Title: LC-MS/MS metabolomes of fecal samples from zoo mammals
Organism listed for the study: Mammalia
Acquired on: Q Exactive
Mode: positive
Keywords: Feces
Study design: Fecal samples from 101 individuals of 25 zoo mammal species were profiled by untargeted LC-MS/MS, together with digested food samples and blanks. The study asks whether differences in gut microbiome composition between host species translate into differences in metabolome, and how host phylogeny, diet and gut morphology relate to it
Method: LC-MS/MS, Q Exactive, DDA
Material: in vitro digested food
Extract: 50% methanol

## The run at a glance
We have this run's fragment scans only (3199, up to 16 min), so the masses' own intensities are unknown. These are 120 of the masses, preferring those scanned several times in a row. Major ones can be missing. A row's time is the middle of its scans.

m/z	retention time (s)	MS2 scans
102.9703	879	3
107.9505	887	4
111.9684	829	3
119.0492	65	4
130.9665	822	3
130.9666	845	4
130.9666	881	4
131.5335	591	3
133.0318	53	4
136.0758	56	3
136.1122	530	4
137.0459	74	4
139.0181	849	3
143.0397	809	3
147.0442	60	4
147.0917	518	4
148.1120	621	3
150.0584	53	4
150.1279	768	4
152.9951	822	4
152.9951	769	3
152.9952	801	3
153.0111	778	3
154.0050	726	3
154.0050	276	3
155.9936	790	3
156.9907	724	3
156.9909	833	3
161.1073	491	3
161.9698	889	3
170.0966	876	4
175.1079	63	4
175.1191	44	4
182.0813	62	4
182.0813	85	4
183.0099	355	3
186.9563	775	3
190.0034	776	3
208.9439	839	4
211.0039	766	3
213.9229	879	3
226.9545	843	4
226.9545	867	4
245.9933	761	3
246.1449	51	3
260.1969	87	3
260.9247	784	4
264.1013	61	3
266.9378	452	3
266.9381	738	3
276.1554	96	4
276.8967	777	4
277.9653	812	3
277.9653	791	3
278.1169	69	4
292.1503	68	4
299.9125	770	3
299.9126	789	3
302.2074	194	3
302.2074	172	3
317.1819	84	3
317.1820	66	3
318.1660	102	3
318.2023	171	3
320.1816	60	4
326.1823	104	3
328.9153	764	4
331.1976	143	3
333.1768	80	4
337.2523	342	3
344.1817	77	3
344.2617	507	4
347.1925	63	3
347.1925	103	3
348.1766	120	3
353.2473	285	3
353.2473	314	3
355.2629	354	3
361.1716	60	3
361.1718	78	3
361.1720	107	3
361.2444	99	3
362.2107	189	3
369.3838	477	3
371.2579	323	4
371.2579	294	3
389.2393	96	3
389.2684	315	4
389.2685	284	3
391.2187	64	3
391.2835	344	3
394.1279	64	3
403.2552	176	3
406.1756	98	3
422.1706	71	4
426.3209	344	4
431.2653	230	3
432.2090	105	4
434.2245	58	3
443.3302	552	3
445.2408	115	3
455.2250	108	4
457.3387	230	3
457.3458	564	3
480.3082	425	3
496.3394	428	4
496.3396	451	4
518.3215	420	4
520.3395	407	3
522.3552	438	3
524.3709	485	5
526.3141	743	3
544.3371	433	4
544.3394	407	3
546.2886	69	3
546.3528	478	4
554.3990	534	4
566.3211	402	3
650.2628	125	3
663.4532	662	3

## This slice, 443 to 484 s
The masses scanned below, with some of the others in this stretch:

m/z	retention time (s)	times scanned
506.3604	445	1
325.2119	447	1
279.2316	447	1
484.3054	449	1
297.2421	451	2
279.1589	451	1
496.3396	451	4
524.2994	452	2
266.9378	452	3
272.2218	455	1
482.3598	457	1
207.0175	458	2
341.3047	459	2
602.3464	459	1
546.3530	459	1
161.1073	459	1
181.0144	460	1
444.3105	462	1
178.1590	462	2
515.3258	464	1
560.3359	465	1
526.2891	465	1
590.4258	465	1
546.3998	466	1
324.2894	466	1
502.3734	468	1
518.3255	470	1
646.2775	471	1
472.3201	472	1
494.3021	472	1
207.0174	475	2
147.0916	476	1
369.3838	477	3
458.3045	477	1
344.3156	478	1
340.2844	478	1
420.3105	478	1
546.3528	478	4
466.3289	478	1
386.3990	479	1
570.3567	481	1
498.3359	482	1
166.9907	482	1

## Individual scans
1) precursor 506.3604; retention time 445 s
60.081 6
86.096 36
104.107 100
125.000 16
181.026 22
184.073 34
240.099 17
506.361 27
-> A weak lead: LPC O-18:2, C26H52NO6P, [M+H]+. Estimated probability 0.50.
Peaks:
- 60.081 C3H10N+
- 86.096 C5H12N+
- 104.107 C5H14NO+
- 125.000 C2H6O4P+
- 181.026 C5H10O5P+
- 184.073 C5H15NO4P+
- 240.099 C8H19NO5P+
- 506.361 C26H53NO6P+ (precursor)

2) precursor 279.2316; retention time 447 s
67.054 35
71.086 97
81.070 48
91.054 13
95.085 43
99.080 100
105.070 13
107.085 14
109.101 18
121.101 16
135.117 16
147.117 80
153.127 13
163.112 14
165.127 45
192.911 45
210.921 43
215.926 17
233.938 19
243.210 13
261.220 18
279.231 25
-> The ion is C18H31O2+. Estimated probability 1.00.
Peaks:
- 67.054 C5H7+
- 71.086 C5H11+
- 81.070 C6H9+ (loss of C12H22O2)
- 91.054 C7H7+ (loss of C11H24O2)
- 95.085 C7H11+ (loss of C11H20O2)
- 99.080 C6H11O+ (loss of C12H20O)
- 105.070 C8H9+ (loss of C10H22O2)
- 107.085 C8H11+ (loss of C10H20O2)
- 109.101 C8H13+ (loss of C10H18O2)
- 121.101 C9H13+ (loss of C9H18O2)
- 135.117 C10H15+ (loss of C8H16O2)
- 147.117 C11H15+ (loss of C7H16O2)
- 153.127 C10H17O+ (loss of C8H14O)
- 163.112 C11H15O+ (loss of C7H16O)
- 165.127 C11H17O+ (loss of C7H14O)
- 243.210 C18H27+ (loss of 2 H2O)
- 279.231 C18H31O2+ (precursor)

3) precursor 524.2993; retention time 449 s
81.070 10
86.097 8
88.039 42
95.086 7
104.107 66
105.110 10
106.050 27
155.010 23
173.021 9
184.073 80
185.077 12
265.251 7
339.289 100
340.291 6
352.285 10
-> [M+H]+ of LPS 18:1, C24H46NO9P. Estimated probability 0.91.
Peaks:
- 81.070 C6H9+
- 86.097 C5H12N+
- 88.039 C3H6NO2+
- 95.086 C7H11+
- 104.107 C5H14NO+
- 106.050 C3H8NO3+
- 155.010 C3H8O5P+
- 173.021 C3H10O6P+
- 184.073 C5H15NO4P+
- 339.289 C21H39O3+ (loss of C3H8NO6P)
- 352.285 C21H38NO3+ (loss of C3H9O6P)

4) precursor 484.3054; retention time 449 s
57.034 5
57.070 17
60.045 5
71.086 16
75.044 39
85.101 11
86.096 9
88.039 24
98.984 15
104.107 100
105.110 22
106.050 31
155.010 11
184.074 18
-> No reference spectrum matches. No confident formula. Low-mass fragments fit 106.050 C3H8NO3+, 104.107 C5H14NO+, 88.039 C3H6NO2+, 86.096 C5H12N+, 85.101 C6H13+, 75.044 C3H7O2+, 71.086 C5H11+, 57.070 C4H9+, 57.034 C3H5O+.

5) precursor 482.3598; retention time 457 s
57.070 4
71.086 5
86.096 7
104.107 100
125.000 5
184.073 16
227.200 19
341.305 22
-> [M+H]+ of C24H52NO6P. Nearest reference: LPC O-16:0; the fit is partial.
Peaks:
- 57.070 C4H9+
- 71.086 C5H11+
- 86.096 C5H12N+
- 104.107 C5H14NO+
- 125.000 C2H6O4P+
- 184.073 C5H15NO4P+

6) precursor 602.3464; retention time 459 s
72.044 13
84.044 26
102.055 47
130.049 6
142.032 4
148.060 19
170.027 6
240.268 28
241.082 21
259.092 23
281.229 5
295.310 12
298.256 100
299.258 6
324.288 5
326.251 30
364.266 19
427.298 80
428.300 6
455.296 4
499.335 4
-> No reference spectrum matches. Candidate ion formulas, none certain: C29H52N3O8S+, score 0.45. Low-mass fragments fit 148.060 C5H10NO4+, 130.049 C5H8NO3+, 102.055 C4H8NO2+, 84.044 C4H6NO+, 72.044 C3H6NO+.

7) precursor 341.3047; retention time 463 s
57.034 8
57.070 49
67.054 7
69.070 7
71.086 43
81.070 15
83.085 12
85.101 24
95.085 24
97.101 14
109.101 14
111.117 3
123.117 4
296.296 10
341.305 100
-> The ion is C21H41O3+. Estimated probability 1.00.
Peaks:
- 57.034 C3H5O+
- 57.070 C4H9+
- 67.054 C5H7+
- 69.070 C5H9+
- 71.086 C5H11+
- 81.070 C6H9+
- 83.085 C6H11+
- 85.101 C6H13+
- 95.085 C7H11+
- 97.101 C7H13+
- 109.101 C8H13+
- 111.117 C8H15+
- 123.117 C9H15+
- 341.305 C21H41O3+ (precursor)

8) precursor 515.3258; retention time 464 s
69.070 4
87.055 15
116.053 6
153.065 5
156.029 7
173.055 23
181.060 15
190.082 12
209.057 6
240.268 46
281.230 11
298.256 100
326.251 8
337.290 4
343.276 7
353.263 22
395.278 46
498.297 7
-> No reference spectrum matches. Candidate ion formulas, none certain: C25H47N4O5S+, score 0.46. Low-mass fragments fit 173.055 C6H9N2O4+, 156.029 C6H6NO4+, 87.055 C3H7N2O+.

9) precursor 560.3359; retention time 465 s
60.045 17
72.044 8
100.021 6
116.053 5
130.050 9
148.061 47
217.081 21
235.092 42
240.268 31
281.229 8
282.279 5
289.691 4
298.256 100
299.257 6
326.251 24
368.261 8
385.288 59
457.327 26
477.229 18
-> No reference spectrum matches. No confident formula. Low-mass fragments fit 148.061 C5H10NO4+, 130.050 C5H8NO3+, 72.044 C3H6NO+, 60.045 C2H6NO+.

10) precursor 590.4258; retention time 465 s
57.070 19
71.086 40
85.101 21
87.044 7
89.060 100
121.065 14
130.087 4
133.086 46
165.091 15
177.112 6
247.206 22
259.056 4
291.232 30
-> Likely formula C31H56O9 ([M+NH4]+, ion C31H60NO9+). Estimated probability 0.97.
Chance of each structure for C31H56O9 [M+NH4]+:
- CCCCCCCCCc1ccc(OCCOCCOCCOCCOCCOCCOCCOCCO)cc1 (0.42)
- CCCCCCC(C)(C)c1ccc(OCCOCCOCCOCCOCCOCCOCCOCCO)cc1 (0.07)
- CCC(C)CCC(CC)c1ccc(OCCOCCOCCOCCOCCOCCOCCOCCO)cc1 (0.03)
- not listed (0.48)
Peaks:
- 57.070 C4H9+
- 71.086 C5H11+
- 85.101 C6H13+
- 87.044 C4H7O2+
- 121.065 C8H9O+
- 165.091 C10H13O2+
- 247.206 C17H27O+
- 291.232 C19H31O2+

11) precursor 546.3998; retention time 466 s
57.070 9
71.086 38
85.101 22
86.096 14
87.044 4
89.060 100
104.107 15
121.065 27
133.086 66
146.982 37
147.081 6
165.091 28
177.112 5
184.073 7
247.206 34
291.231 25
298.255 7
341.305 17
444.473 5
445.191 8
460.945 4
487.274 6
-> Likely formula C29H52O8 ([M+NH4]+, ion C29H56NO8+). Estimated probability 0.95.
Chance of each structure for C29H52O8 [M+NH4]+:
- CCCCCCCCCc1ccc(OCCOCCOCCOCCOCCOCCOCCO)cc1 (0.49)
- CCCCCCC(C)(C)c1ccc(OCCOCCOCCOCCOCCOCCOCCO)cc1 (0.06)
- CCC(C)CCC(CC)c1ccc(OCCOCCOCCOCCOCCOCCOCCO)cc1 (0.05)
- CC(C)CCCCCCc1ccc(OCCOCCOCCOCCOCCOCCOCCO)cc1 (0.03)
- not listed (0.37)
Peaks:
- 57.070 C4H9+
- 71.086 C5H11+
- 85.101 C6H13+
- 87.044 C4H7O2+
- 121.065 C8H9O+
- 147.081 C10H11O+
- 165.091 C10H13O2+
- 247.206 C17H27O+
- 291.231 C19H31O2+
- 341.305 C21H41O3+

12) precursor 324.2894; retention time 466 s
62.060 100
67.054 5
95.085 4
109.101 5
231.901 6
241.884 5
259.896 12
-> [M+H]+ of NAE 18:2, C20H37NO2 (rule-based lipid annotation).
Peaks:
- 62.060 C2H8NO+
- 67.054 C5H7+
- 95.085 C7H11+
- 109.101 C8H13+

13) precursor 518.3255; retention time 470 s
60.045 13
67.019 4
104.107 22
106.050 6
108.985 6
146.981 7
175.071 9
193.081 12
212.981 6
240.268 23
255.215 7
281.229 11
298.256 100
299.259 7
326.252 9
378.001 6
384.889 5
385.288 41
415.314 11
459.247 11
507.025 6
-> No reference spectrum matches. No confident formula. Low-mass fragments fit 106.050 C3H8NO3+, 104.107 C5H14NO+, 60.045 C2H6NO+.

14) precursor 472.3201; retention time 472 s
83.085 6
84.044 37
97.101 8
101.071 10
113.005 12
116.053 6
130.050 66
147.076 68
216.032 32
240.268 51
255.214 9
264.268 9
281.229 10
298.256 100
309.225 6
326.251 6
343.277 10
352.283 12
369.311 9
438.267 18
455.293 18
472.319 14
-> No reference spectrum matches. Candidate ion formulas, none certain: C24H46N3O4S+, score 0.61. If right, neutral C24H45N3O4S, [M+H]+. Assuming C24H46N3O4S+: peaks explained: 455.293 C24H43N2O4S+, 369.311 C21H41N2O3+, 343.277 C19H39N2OS+, 326.251 C19H36NOS+, 309.225 C19H33OS+, 298.256 C18H36NS+, 281.229 C18H33S+, 264.268 C18H34N+, 255.214 C16H31S+, 240.268 C16H34N+, 216.032 C8H10NO4S+, 147.076 C5H11N2O3+, 130.050 C5H8NO3+, 116.053 C5H10NS+, 113.005 C5H5OS+, 101.071 C4H9N2O+, 97.101 C7H13+, 84.044 C4H6NO+, 83.085 C6H11+. Neutral losses: NH3 to 455.293.

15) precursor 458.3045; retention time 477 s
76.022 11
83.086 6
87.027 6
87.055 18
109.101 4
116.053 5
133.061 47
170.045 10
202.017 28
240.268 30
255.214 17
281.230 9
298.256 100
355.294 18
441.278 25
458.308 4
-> Formula C23H43N3O4S ([M+H]+), rings plus double bonds: 4. No structure assigned.
Peaks:
- 76.022 C2H6NS+
- 83.086 C6H11+
- 87.027 C4H7S+
- 87.055 C3H7N2O+
- 109.101 C8H13+
- 116.053 C5H10NS+
- 133.061 C4H9N2O3+
- 170.045 C7H8NO4+
- 202.017 C7H8NO4S+
- 240.268 C16H34N+
- 255.214 C16H31S+
- 281.230 C18H33S+ (loss of C5H11N3O4)
- 298.256 C18H36NS+ (loss of C5H8N2O4)
- 441.278 C23H41N2O4S+ (loss of NH3)
- 458.308 C23H44N3O4S+ (precursor)

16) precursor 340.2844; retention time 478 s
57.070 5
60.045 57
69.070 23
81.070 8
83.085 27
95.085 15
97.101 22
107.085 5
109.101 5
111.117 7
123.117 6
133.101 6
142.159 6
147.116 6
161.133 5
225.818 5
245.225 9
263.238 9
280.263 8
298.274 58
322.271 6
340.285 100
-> Likely formula C20H37NO3 ([M+H]+, ion C20H38NO3+). Estimated probability 0.78.
Peaks:
- 57.070 C4H9+
- 60.045 C2H6NO+
- 69.070 C5H9+
- 81.070 C6H9+
- 83.085 C6H11+
- 95.085 C7H11+
- 97.101 C7H13+
- 107.085 C8H11+
- 109.101 C8H13+
- 111.117 C8H15+
- 123.117 C9H15+
- 133.101 C10H13+
- 142.159 C9H20N+ (loss of C11H18O3)
- 147.116 C11H15+
- 161.133 C12H17+
- 263.238 C18H31O+ (loss of C2H7NO2)
- 280.263 C18H34NO+ (loss of C2H4O2)
- 298.274 C18H36NO2+ (loss of C2H2O)
- 340.285 C20H38NO3+ (precursor)

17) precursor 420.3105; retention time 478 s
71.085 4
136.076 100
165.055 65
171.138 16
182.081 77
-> C25H41NO4, seen as [M+H]+. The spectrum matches Tyr-C16:0, CCCCCCCCCCCCCCCC(=O)NC(Cc1ccc(O)cc1)C(=O)O (MSI level 2). The spectrum does not place double bonds or branches.
Peaks:
- 71.085 C5H11+
- 136.076 C8H10NO+
- 165.055 C9H9O3+
- 182.081 C9H12NO3+

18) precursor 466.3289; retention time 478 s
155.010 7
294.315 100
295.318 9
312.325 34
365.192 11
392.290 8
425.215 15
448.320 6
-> Likely formula C23H48NO6P ([M+H]+, ion C23H49NO6P+). Estimated probability 0.96.
Chance of each structure for C23H48NO6P [M+H]+:
- CCCCCCCCC=CCCCCCCCCNCCOP(=O)(O)OCC(O)CO (in silico) (0.09)
- not listed (0.91)
Peaks:
- 155.010 C3H8O5P+
- 294.315 C20H40N+ (loss of C3H9O6P)
- 312.325 C20H42NO+ (loss of C3H7O5P)
- 448.320 C23H47NO5P+ (loss of H2O)

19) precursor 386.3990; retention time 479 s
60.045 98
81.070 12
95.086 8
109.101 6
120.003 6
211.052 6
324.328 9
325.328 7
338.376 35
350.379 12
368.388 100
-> Likely formula C24H51NO2 ([M+H]+, ion C24H52NO2+). Estimated probability 0.99.
Peaks:
- 60.045 C2H6NO+
- 81.070 C6H9+
- 95.086 C7H11+
- 109.101 C8H13+
- 350.379 C24H48N+ (loss of 2 H2O)
- 368.388 C24H50NO+ (loss of H2O)

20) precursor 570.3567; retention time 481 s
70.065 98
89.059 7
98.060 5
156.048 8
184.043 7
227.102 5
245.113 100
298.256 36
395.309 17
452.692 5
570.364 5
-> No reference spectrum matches. No confident formula. Low-mass fragments fit 98.060 C5H8NO+, 89.059 C4H9O2+, 70.065 C4H8N+.

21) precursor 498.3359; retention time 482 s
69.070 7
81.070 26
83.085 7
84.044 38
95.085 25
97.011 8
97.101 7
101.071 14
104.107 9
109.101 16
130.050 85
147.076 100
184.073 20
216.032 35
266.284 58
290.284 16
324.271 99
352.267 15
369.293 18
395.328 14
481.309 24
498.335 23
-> Best ion formula, uncertain: C26H48N3O4S+. Estimated probability 0.55.
Peaks:
- 69.070 C5H9+
- 81.070 C6H9+
- 83.085 C6H11+
- 84.044 C4H6NO+
- 95.085 C7H11+
- 97.011 C5H5S+
- 97.101 C7H13+
- 101.071 C4H9N2O+
- 104.107 C5H14NO+
- 109.101 C8H13+
- 130.050 C5H8NO3+
- 147.076 C5H11N2O3+
- 216.032 C8H10NO4S+
- 266.284 C18H36N+
- 290.284 C20H36N+
- 324.271 C20H38NS+ (loss of C6H10N2O4)
- 352.267 C21H38NOS+ (loss of C5H10N2O3)
- 369.293 C21H41N2OS+ (loss of C5H7NO3)
- 395.328 C23H43N2O3+ (loss of C3H5NOS)
- 481.309 C26H45N2O4S+ (loss of NH3)
- 498.335 C26H48N3O4S+ (precursor)

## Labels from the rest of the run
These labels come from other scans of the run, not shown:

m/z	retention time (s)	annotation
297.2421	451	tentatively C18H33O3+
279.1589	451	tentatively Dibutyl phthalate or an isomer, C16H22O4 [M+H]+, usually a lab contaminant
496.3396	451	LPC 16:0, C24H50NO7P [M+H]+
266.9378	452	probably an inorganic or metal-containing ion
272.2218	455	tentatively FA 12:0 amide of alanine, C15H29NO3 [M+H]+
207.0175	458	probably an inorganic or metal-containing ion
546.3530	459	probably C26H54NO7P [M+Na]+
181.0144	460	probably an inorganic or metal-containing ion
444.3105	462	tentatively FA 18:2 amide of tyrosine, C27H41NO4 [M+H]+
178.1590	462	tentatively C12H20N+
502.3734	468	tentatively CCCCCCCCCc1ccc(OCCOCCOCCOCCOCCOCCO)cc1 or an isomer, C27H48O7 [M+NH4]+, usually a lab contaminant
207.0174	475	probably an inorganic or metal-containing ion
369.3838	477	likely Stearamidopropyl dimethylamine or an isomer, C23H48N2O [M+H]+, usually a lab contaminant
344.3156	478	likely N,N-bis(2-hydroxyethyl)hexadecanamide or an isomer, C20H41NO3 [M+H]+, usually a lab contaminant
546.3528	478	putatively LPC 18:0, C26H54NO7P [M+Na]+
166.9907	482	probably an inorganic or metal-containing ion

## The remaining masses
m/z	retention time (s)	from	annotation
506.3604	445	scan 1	tentatively LPC O-18:2, C26H52NO6P [M+H]+
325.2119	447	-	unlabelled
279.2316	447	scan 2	C18H31O2+
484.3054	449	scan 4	unlabelled
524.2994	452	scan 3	LPS 18:1, C24H46NO9P [M+H]+
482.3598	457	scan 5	tentatively LPC O-16:0 or an isomer, C24H52NO6P [M+H]+
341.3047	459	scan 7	C21H41O3+
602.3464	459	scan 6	unlabelled
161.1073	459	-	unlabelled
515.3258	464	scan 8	unlabelled
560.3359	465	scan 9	unlabelled
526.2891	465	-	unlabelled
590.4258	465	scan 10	probably C31H56O9 [M+NH4]+
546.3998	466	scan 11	probably C29H52O8 [M+NH4]+
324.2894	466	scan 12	NAE 18:2, C20H37NO2 [M+H]+
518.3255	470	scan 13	unlabelled
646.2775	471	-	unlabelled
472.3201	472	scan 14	unlabelled
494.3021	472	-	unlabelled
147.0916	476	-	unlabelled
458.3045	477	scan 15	probably C23H43N3O4S [M+H]+
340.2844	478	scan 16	probably C20H37NO3 [M+H]+
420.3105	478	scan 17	putatively Tyr-C16:0 or an isomer, C25H41NO4 [M+H]+
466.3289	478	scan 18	probably C23H48NO6P [M+H]+
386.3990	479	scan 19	probably C24H51NO2 [M+H]+
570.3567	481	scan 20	unlabelled
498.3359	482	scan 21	tentatively C26H48N3O4S+